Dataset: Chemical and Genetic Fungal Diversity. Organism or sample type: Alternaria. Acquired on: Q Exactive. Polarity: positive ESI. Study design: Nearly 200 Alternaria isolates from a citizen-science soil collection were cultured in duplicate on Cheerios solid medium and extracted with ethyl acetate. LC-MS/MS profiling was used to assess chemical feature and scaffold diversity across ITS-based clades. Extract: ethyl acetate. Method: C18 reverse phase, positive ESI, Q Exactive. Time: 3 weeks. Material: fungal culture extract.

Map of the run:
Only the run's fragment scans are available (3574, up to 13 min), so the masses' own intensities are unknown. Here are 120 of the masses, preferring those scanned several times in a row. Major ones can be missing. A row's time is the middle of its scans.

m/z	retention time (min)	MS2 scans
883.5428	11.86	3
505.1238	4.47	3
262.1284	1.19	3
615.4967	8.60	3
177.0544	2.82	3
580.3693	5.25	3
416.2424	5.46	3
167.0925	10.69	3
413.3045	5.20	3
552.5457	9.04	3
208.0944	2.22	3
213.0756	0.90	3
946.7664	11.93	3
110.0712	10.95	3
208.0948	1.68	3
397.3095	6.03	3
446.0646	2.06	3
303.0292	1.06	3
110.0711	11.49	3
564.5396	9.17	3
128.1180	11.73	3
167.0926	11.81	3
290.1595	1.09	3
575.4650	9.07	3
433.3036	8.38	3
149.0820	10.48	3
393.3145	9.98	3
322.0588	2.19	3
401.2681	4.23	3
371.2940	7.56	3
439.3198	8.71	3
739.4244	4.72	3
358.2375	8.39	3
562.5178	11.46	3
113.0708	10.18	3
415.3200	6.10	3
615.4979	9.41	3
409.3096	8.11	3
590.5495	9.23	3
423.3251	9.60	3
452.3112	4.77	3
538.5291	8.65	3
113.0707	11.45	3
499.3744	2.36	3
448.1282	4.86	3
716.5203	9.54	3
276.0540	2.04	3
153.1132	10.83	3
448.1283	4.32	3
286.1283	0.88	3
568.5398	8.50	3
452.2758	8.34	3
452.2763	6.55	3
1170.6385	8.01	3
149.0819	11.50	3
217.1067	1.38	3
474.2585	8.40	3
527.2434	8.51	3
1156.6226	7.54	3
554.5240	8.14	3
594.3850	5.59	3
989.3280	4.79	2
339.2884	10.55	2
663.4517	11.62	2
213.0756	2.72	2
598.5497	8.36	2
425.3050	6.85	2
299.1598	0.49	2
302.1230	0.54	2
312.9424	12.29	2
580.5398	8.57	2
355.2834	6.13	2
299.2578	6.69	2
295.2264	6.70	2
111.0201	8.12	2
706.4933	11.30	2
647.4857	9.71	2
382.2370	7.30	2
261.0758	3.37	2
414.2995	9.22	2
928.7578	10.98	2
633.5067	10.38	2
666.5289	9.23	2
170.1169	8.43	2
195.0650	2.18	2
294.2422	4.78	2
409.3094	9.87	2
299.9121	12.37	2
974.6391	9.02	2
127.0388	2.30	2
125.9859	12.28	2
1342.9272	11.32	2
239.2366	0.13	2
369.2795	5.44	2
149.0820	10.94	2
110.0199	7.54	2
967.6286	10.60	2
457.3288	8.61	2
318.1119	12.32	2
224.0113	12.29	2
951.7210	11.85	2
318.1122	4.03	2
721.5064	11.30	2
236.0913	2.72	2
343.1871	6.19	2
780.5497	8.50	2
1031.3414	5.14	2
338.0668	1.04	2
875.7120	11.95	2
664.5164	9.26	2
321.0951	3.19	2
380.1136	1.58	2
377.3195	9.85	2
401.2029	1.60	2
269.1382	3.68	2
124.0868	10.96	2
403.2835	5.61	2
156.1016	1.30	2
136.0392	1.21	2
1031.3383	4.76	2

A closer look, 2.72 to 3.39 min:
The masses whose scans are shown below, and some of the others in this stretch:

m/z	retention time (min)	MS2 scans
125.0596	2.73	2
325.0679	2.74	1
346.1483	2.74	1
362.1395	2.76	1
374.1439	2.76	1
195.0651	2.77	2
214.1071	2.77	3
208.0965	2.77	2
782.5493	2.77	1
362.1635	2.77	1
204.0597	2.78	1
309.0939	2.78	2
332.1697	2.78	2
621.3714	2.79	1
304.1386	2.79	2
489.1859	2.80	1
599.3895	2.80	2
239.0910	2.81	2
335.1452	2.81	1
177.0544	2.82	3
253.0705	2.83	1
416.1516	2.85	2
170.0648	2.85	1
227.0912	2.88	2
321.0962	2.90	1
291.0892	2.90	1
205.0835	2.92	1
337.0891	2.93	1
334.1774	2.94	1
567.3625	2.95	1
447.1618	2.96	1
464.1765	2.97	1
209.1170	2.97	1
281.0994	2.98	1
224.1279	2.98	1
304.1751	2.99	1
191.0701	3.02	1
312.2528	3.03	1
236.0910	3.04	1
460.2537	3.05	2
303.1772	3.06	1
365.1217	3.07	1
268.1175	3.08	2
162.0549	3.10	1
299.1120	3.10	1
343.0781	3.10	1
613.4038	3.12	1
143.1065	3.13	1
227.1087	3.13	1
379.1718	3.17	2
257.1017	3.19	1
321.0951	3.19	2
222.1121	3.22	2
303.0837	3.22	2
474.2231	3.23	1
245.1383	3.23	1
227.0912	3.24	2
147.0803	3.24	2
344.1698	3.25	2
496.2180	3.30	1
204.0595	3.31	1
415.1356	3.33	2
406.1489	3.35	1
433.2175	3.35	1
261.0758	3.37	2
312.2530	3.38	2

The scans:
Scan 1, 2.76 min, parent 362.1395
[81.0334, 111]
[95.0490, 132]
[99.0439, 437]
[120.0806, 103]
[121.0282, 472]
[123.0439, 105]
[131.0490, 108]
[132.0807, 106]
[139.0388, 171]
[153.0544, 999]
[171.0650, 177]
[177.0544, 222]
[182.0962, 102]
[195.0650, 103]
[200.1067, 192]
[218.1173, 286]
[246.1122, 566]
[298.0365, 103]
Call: Probably not a sample metabolite as such: calcium adduct ion, CaC15H29NO4Cl+. (p = 0.52)

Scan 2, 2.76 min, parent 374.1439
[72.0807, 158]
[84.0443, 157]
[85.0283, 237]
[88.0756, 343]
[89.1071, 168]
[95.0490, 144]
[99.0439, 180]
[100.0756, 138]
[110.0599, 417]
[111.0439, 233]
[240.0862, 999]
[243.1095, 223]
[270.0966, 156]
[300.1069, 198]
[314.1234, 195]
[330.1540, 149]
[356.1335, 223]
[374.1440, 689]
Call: Ion C16H24NO9+, likely [M+H]+ of C16H23NO9; structure open. (p = 0.82).
Assigned peaks: 72.0807: C4H10N+; 84.0443: C4H6NO+; 85.0283: C4H5O2+; 88.0756: C4H10NO+; 95.0490: C6H7O+; 99.0439: C5H7O2+; 100.0756: C5H10NO+; 110.0599: C6H8NO+; 111.0439: C6H7O2+; 240.0862: C11H14NO5+; 243.1095: C11H17NO5+•; 270.0966: C12H16NO6+; 300.1069: C13H18NO7+ loss of C3H6O2; 314.1234: C14H20NO7+ loss of C2H4O2; 330.1540: C15H24NO7+ loss of CO2; 356.1335: C16H22NO8+ loss of H2O; 374.1440: precursor

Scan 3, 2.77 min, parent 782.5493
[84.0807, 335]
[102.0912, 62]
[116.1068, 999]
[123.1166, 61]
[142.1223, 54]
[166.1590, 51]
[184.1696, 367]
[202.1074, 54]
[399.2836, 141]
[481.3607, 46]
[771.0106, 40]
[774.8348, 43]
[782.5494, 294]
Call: Fragments with one fitting formula: 166.1590 C11H20N+, 142.1223 C8H16NO+, 123.1166 C9H15+, 116.1068 C6H14NO+, 102.0912 C5H12NO+, 84.0807 C5H10N+. Commonly read as 84.0807 (lysine or pipecolate immonium), though other structures fit. No confident formula. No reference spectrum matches.

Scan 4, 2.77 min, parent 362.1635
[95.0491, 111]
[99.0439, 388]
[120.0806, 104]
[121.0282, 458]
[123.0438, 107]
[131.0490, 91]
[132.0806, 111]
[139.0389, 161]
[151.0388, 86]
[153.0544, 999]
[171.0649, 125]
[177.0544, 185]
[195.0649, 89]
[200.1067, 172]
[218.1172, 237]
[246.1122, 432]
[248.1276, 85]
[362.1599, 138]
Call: Probably not a sample metabolite as such: calcium adduct ion, CaC16H26N4O3+. (p = 0.51)

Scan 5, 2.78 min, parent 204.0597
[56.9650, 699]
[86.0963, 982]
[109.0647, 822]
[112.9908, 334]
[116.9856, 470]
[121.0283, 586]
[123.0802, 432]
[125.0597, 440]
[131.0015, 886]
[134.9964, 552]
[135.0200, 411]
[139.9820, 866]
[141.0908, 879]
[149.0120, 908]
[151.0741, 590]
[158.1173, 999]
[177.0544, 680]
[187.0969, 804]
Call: No confident formula. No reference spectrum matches.

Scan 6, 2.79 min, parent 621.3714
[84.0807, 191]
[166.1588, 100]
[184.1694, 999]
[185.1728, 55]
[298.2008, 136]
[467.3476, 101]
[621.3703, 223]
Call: Fragments with one fitting formula: 166.1588 C11H20N+, 84.0807 C5H10N+. Commonly read as 84.0807 (lysine or pipecolate immonium), though other structures fit. No confident formula. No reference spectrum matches.

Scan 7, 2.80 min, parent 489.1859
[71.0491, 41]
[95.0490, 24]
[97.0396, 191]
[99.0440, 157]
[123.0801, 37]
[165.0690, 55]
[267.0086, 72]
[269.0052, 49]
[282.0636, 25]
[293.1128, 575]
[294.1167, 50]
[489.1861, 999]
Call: Fragments with one fitting formula: 123.0801 C8H11O+, 99.0440 C5H7O2+, 97.0396 C4H5N2O+, 71.0491 C4H7O+. No confident formula. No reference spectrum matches.

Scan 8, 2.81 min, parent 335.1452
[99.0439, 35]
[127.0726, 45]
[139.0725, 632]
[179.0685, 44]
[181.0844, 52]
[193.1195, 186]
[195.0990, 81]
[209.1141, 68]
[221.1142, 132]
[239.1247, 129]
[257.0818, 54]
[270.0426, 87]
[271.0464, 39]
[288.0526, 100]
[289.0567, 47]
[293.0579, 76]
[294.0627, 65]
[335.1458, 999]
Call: Best ion formula, uncertain: C16H24NaO6+. The call may need more than this one scan. (p = 0.74).
Assigned peaks: 99.0439: C5H7O2+; 127.0726: C5H12NaO2+; 139.0725: C6H12NaO2+; 179.0685: C8H12NaO3+; 193.1195: C10H18NaO2+; 195.0990: C9H16NaO3+; 209.1141: C10H18NaO3+; 221.1142: C11H18NaO3+; 239.1247: C11H20NaO4+ loss of C5H4O2; 335.1458: precursor

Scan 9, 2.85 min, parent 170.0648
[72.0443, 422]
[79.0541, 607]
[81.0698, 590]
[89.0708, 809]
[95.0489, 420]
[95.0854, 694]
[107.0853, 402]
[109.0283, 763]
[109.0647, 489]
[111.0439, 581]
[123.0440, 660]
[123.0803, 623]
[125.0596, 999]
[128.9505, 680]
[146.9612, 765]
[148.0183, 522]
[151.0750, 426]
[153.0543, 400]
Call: Fragments with one fitting formula: 123.0803 C8H11O+, 109.0647 C7H9O+, 107.0853 C8H11+, 95.0854 C7H11+, 95.0489 C6H7O+, 81.0698 C6H9+, 79.0541 C6H7+, 72.0443 C3H6NO+. No confident formula. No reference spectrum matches.

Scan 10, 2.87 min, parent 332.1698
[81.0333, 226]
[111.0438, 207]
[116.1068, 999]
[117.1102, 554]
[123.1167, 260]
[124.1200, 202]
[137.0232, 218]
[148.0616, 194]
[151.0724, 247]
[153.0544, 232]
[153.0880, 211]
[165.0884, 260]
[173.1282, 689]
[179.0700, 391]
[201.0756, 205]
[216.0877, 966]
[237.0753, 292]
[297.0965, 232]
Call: Fragments with one fitting formula: 173.1282 C8H17N2O2+, 153.0544 C8H9O3+, 148.0616 C6H6N5+, 123.1167 C9H15+, 116.1068 C6H14NO+, 111.0438 C6H7O2+, 81.0333 C5H5O+. No confident formula. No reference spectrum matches.

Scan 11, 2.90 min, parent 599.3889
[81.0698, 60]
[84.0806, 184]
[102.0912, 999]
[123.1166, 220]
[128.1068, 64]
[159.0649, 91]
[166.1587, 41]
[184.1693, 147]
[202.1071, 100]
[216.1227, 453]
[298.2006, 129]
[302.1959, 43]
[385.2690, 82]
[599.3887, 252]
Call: Ranked ion formulas (unconfirmed): C31H55N2O9+, score 0.63. Assuming C31H55N2O9+: fragment formulas: 385.2690 C20H37N2O5+, 302.1959 C15H28NO5+, 298.2006 C16H28NO4+, 216.1227 C10H18NO4+, 202.1071 C9H16NO4+, 184.1693 C11H22NO+, 166.1587 C11H20N+, 159.0649 C7H11O4+, 128.1068 C7H14NO+, 123.1166 C9H15+, 102.0912 C5H12NO+, 84.0806 C5H10N+, 81.0698 C6H9+. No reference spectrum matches.

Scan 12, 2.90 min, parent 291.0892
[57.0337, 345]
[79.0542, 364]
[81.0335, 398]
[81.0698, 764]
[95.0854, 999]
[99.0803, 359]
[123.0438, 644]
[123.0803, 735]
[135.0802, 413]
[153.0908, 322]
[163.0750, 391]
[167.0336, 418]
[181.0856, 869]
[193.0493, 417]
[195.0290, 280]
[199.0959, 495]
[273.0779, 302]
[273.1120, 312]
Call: Ion C12H19O6S+, likely [M+H]+ of C12H18O6S; structure open. (p = 0.85).
Assigned peaks: 57.0337: C3H5O+; 79.0542: C6H7+; 81.0335: C5H5O+; 81.0698: C6H9+; 95.0854: C7H11+; 99.0803: C6H11O+; 123.0438: C7H7O2+; 123.0803: C8H11O+; 135.0802: C9H11O+; 153.0908: C9H13O2+; 163.0750: C10H11O2+; 167.0336: C8H7O4+; 181.0856: C10H13O3+; 193.0493: C10H9O4+; 195.0290: C9H7O5+; 199.0959: C10H15O4+ loss of C2H4O2S; 273.0779: C12H17O5S+ loss of H2O

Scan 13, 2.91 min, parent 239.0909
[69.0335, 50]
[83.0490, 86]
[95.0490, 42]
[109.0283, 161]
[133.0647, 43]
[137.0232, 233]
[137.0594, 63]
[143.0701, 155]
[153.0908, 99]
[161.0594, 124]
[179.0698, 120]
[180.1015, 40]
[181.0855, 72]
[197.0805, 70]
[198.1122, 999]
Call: Ion C12H15O5+, likely [M+H]+ of C12H14O5; structure open. Much of the strong signal is not assigned to this ion.

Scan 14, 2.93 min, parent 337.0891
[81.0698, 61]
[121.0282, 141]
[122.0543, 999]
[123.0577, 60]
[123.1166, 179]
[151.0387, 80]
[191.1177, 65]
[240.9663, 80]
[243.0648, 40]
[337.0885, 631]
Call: Best ion formula, uncertain: C14H18NaO8+. The call may need more than this one scan.

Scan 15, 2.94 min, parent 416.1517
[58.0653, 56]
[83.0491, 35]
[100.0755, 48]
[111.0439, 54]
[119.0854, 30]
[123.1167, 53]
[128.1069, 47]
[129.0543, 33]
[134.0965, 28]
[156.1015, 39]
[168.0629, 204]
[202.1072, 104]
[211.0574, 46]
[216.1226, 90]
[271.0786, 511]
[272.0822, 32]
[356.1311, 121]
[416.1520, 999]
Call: Best ion formula, uncertain: C16H27NNaO10+. (p = 0.63).
Assigned peaks: 58.0653: C3H8N+; 83.0491: C5H7O+; 100.0755: C5H10NO+; 111.0439: C6H7O2+; 119.0854: C9H11+; 123.1167: C9H15+; 128.1069: C7H14NO+; 129.0543: C6H9O3+; 134.0965: C9H12N+; 156.1015: C8H14NO2+; 168.0629: C6H11NNaO3+; 202.1072: C9H16NO4+; 211.0574: C8H12NaO5+; 216.1226: C10H18NO4+; 271.0786: C10H16NaO7+; 356.1311: C14H23NNaO8+ loss of C2H4O2; 416.1520: precursor

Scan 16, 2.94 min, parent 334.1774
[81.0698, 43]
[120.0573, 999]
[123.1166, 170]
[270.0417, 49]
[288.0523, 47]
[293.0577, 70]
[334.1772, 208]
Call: Ion C16H29ClNO4+, likely [M+H]+ of C16H28ClNO4; structure open. (p = 0.76).
Assigned peaks: 81.0698: C6H9+; 120.0573: C5H11ClN+; 123.1166: C9H15+; 334.1772: precursor
Ranked candidates for C16H28ClNO4 [M+H]+: 0.14 CC1(C)CC(OC(=O)CCCC(=O)O)CC(C)(C)N1CCCl (in silico); 0.86 something else

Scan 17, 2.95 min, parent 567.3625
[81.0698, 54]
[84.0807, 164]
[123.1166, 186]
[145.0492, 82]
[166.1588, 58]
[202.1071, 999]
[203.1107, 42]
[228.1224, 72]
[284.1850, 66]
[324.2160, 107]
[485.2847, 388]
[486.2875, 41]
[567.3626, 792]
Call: Ion C30H51N2O8+, likely [M+H]+ of C30H50N2O8; structure open. (p = 0.89).
Assigned peaks: 81.0698: C6H9+; 84.0807: C5H10N+; 123.1166: C9H15+; 145.0492: C6H9O4+; 166.1588: C11H20N+; 202.1071: C9H16NO4+; 228.1224: C11H18NO4+; 284.1850: C15H26NO4+; 324.2160: C18H30NO4+; 485.2847: C24H41N2O8+ loss of C6H10; 567.3626: precursor

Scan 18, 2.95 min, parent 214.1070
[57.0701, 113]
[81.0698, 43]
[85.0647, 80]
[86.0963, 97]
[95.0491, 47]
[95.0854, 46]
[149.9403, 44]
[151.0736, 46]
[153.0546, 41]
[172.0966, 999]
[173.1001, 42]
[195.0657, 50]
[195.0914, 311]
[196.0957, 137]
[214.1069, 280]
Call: Ion C10H16NO4+, likely [M+H]+ of C10H15NO4; structure open. This scan alone may not settle the call. (p = 0.80).
Assigned peaks: 57.0701: C4H9+; 81.0698: C6H9+; 85.0647: C5H9O+; 86.0963: C5H12N+; 95.0491: C6H7O+; 95.0854: C7H11+; 153.0546: C8H9O3+ loss of C2H7NO; 172.0966: C8H14NO3+ loss of C2H2O; 214.1069: precursor

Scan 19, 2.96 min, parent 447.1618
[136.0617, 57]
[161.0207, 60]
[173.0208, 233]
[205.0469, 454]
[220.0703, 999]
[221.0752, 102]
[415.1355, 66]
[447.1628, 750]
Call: [M+Na]+ of C21H28O9; a weak lead is COc1cc(C(O)C(CO)Oc2c(OC)cc(C(C)O)cc2OC)cc(OC)c1O or something close to it. (p = 0.50).
Assigned peaks: 161.0207: C7H6NaO3+; 173.0208: C8H6NaO3+; 205.0469: C9H10NaO4+; 220.0703: C10H13NaO4+•; 415.1355: C20H24NaO8+ loss of CH4O; 447.1628: precursor
Ranked candidates for C21H28O9 [M+Na]+: 0.35 COc1cc(C(O)C(CO)Oc2c(OC)cc(C(C)O)cc2OC)cc(OC)c1O; 0.65 something else

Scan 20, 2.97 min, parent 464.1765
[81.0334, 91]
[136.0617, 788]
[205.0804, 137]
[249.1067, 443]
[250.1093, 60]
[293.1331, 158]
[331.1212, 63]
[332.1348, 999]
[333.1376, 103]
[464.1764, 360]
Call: Losses from the precursor: C5H8O4 to 332.1348. Fragments with one fitting formula: 136.0617 C5H6N5+, 81.0334 C5H5O+. Commonly read as 136.0617 (protonated adenine), though other structures fit. Ranked ion formulas (unconfirmed): C20H26N5O8+, score 0.25. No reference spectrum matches.

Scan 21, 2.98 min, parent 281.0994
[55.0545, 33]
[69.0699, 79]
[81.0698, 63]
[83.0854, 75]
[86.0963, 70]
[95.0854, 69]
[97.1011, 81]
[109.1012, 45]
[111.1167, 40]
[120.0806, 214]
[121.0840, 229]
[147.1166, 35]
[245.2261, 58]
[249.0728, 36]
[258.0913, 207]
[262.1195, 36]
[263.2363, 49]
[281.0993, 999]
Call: Losses from the precursor: CH4O to 249.0728. Fragments with one fitting formula: 120.0806 C8H10N+, 111.1167 C8H15+, 109.1012 C8H13+, 97.1011 C7H13+, 95.0854 C7H11+, 86.0963 C5H12N+, 83.0854 C6H11+, 81.0698 C6H9+, 69.0699 C5H9+, 55.0545 C4H7+. Commonly read as 120.0806 (phenylalanine immonium), 86.0963 (leucine or isoleucine immonium), though other structures fit. No confident formula. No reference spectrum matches.

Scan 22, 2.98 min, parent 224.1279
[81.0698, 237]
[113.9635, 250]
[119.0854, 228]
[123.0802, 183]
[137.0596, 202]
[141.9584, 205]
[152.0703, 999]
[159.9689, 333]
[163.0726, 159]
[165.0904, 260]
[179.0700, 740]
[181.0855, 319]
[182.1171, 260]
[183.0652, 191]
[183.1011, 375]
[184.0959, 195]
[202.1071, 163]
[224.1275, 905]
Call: Best ion formula, uncertain: C12H18NO3+. (p = 0.86).
Assigned peaks: 81.0698: C6H9+; 119.0854: C9H11+; 123.0802: C8H11O+; 137.0596: C8H9O2+ loss of C4H9NO; 152.0703: C8H10NO2+ loss of C4H8O; 165.0904: C10H13O2+ loss of C2H5NO; 179.0700: C10H11O3+ loss of C2H7N; 181.0855: C10H13O3+ loss of C2H5N; 182.1171: C10H16NO2+ loss of C2H2O; 183.1011: C10H15O3+ loss of C2H3N; 184.0959: C9H14NO3+ loss of C3H4; 224.1275: precursor

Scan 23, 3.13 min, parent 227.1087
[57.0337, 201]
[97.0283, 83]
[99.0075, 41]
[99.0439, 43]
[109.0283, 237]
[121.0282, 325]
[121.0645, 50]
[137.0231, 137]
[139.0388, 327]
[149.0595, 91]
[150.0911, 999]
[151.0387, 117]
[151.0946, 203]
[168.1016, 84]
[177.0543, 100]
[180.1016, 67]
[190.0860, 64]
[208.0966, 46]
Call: Fragments with one fitting formula: 150.0911 C9H12NO+, 121.0645 C8H9O+, 109.0283 C6H5O2+, 97.0283 C5H5O2+, 57.0337 C3H5O+. No confident formula. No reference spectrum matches.

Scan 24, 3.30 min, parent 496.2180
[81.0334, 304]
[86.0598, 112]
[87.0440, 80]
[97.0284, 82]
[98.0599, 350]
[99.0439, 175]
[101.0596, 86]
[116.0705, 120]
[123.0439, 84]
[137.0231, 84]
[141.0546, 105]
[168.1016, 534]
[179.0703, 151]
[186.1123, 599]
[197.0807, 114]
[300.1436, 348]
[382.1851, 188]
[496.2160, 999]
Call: Best ion formula, uncertain: C24H34NO10+. (p = 0.57).
Assigned peaks: 81.0334: C5H5O+; 86.0598: C4H8NO+; 87.0440: C4H7O2+; 97.0284: C5H5O2+; 98.0599: C5H8NO+; 99.0439: C5H7O2+; 101.0596: C5H9O2+; 116.0705: C5H10NO2+; 123.0439: C7H7O2+; 137.0231: C7H5O3+; 141.0546: C7H9O3+; 168.1016: C9H14NO2+; 179.0703: C10H11O3+; 186.1123: C9H16NO3+; 197.0807: C10H13O4+; 300.1436: C14H22NO6+; 382.1851: C19H28NO7+; 496.2160: precursor

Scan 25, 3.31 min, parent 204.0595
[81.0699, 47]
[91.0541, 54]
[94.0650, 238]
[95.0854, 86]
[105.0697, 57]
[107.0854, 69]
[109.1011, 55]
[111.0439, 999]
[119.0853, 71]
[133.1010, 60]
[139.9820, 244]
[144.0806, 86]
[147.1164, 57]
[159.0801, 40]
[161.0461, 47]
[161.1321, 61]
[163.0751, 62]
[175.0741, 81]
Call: Fragments with one fitting formula: 144.0806 C10H10N+, 91.0541 C7H7+. No confident formula. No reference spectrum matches.

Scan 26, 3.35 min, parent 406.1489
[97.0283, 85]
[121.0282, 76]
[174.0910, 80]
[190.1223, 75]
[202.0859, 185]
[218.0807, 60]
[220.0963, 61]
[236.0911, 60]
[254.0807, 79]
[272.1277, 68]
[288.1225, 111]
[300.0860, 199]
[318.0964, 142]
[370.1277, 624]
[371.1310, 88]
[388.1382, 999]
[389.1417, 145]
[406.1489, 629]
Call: Ion C20H24NO8+, likely [M+H]+ of C20H23NO8; structure open. (p = 0.81).
Assigned peaks: 97.0283: C5H5O2+; 121.0282: C7H5O2+; 174.0910: C11H12NO+; 190.1223: C12H16NO+; 202.0859: C12H12NO2+; 218.0807: C12H12NO3+; 220.0963: C12H14NO3+; 236.0911: C12H14NO4+; 254.0807: C15H12NO3+; 272.1277: C16H18NO3+; 288.1225: C16H18NO4+; 300.0860: C16H14NO5+; 318.0964: C16H16NO6+ loss of C4H8O2; 370.1277: C20H20NO6+ loss of 2 H2O; 388.1382: C20H22NO7+ loss of H2O; 406.1489: precursor

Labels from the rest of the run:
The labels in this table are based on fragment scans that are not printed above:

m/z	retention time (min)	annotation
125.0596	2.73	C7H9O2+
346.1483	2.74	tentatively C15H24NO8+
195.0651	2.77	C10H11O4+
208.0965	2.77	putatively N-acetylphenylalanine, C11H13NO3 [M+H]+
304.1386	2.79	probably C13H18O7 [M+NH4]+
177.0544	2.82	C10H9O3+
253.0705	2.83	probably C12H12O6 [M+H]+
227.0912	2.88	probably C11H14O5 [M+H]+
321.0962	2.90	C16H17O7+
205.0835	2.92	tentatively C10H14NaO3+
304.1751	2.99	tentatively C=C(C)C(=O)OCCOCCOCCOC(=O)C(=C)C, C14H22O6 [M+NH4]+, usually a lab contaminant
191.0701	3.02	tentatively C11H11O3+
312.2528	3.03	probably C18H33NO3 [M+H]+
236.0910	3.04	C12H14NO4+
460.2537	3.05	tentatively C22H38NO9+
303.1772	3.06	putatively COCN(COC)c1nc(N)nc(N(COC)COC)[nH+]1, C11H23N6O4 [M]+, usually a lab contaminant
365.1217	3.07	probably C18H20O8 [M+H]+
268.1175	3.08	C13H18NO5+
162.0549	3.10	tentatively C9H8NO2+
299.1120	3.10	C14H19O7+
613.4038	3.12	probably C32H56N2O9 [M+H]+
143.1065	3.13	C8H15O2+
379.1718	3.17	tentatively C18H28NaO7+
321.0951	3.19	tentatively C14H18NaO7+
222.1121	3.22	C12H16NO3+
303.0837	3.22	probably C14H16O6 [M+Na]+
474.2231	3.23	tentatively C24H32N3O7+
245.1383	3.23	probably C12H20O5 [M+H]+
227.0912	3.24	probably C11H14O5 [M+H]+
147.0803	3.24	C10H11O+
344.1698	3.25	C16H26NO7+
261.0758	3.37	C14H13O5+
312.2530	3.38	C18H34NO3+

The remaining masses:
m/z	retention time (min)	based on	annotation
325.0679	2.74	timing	probably [M+K]+ of the molecule that gives 304.1386 (C13H18O7)
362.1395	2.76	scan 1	probably a calcium adduct ion
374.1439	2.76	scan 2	probably C16H23NO9 [M+H]+
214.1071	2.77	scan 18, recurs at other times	probably C10H15NO4 [M+H]+ (perhaps background, or a peak's tail)
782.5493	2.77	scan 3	unlabelled
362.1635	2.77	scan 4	probably a calcium adduct ion
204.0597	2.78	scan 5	unlabelled
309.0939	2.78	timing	probably [M+Na]+ of the molecule that gives 304.1386 (C13H18O7)
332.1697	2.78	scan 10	unlabelled
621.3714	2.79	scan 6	unlabelled
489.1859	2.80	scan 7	unlabelled
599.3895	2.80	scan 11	unlabelled
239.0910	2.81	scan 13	probably C12H14O5 [M+H]+ (the spectrum may be mixed)
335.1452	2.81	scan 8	tentatively C16H24NaO6+
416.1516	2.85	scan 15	tentatively C16H27NNaO10+
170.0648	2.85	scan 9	unlabelled
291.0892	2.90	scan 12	probably C12H18O6S [M+H]+
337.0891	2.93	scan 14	tentatively C14H18NaO8+
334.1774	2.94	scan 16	probably C16H28ClNO4 [M+H]+
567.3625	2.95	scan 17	probably C30H50N2O8 [M+H]+
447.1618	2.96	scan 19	tentatively COc1cc(C(O)C(CO)Oc2c(OC)cc(C(C)O)cc2OC)cc(OC)c1O or an isomer, C21H28O9 [M+Na]+
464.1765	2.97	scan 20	unlabelled
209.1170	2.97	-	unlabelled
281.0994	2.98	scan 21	unlabelled
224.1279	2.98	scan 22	tentatively C12H18NO3+
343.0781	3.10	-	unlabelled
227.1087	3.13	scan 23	unlabelled
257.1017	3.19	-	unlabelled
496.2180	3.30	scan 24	tentatively C24H34NO10+
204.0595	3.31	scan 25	unlabelled
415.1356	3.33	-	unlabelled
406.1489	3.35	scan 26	probably C20H23NO8 [M+H]+
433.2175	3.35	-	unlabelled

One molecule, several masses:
- At 2.79 min, 3 masses probably come from one molecule, C13H18O7: 304.1386 [M+NH4]+, 309.0939 [M+Na]+ and 325.0679 [M+K]+.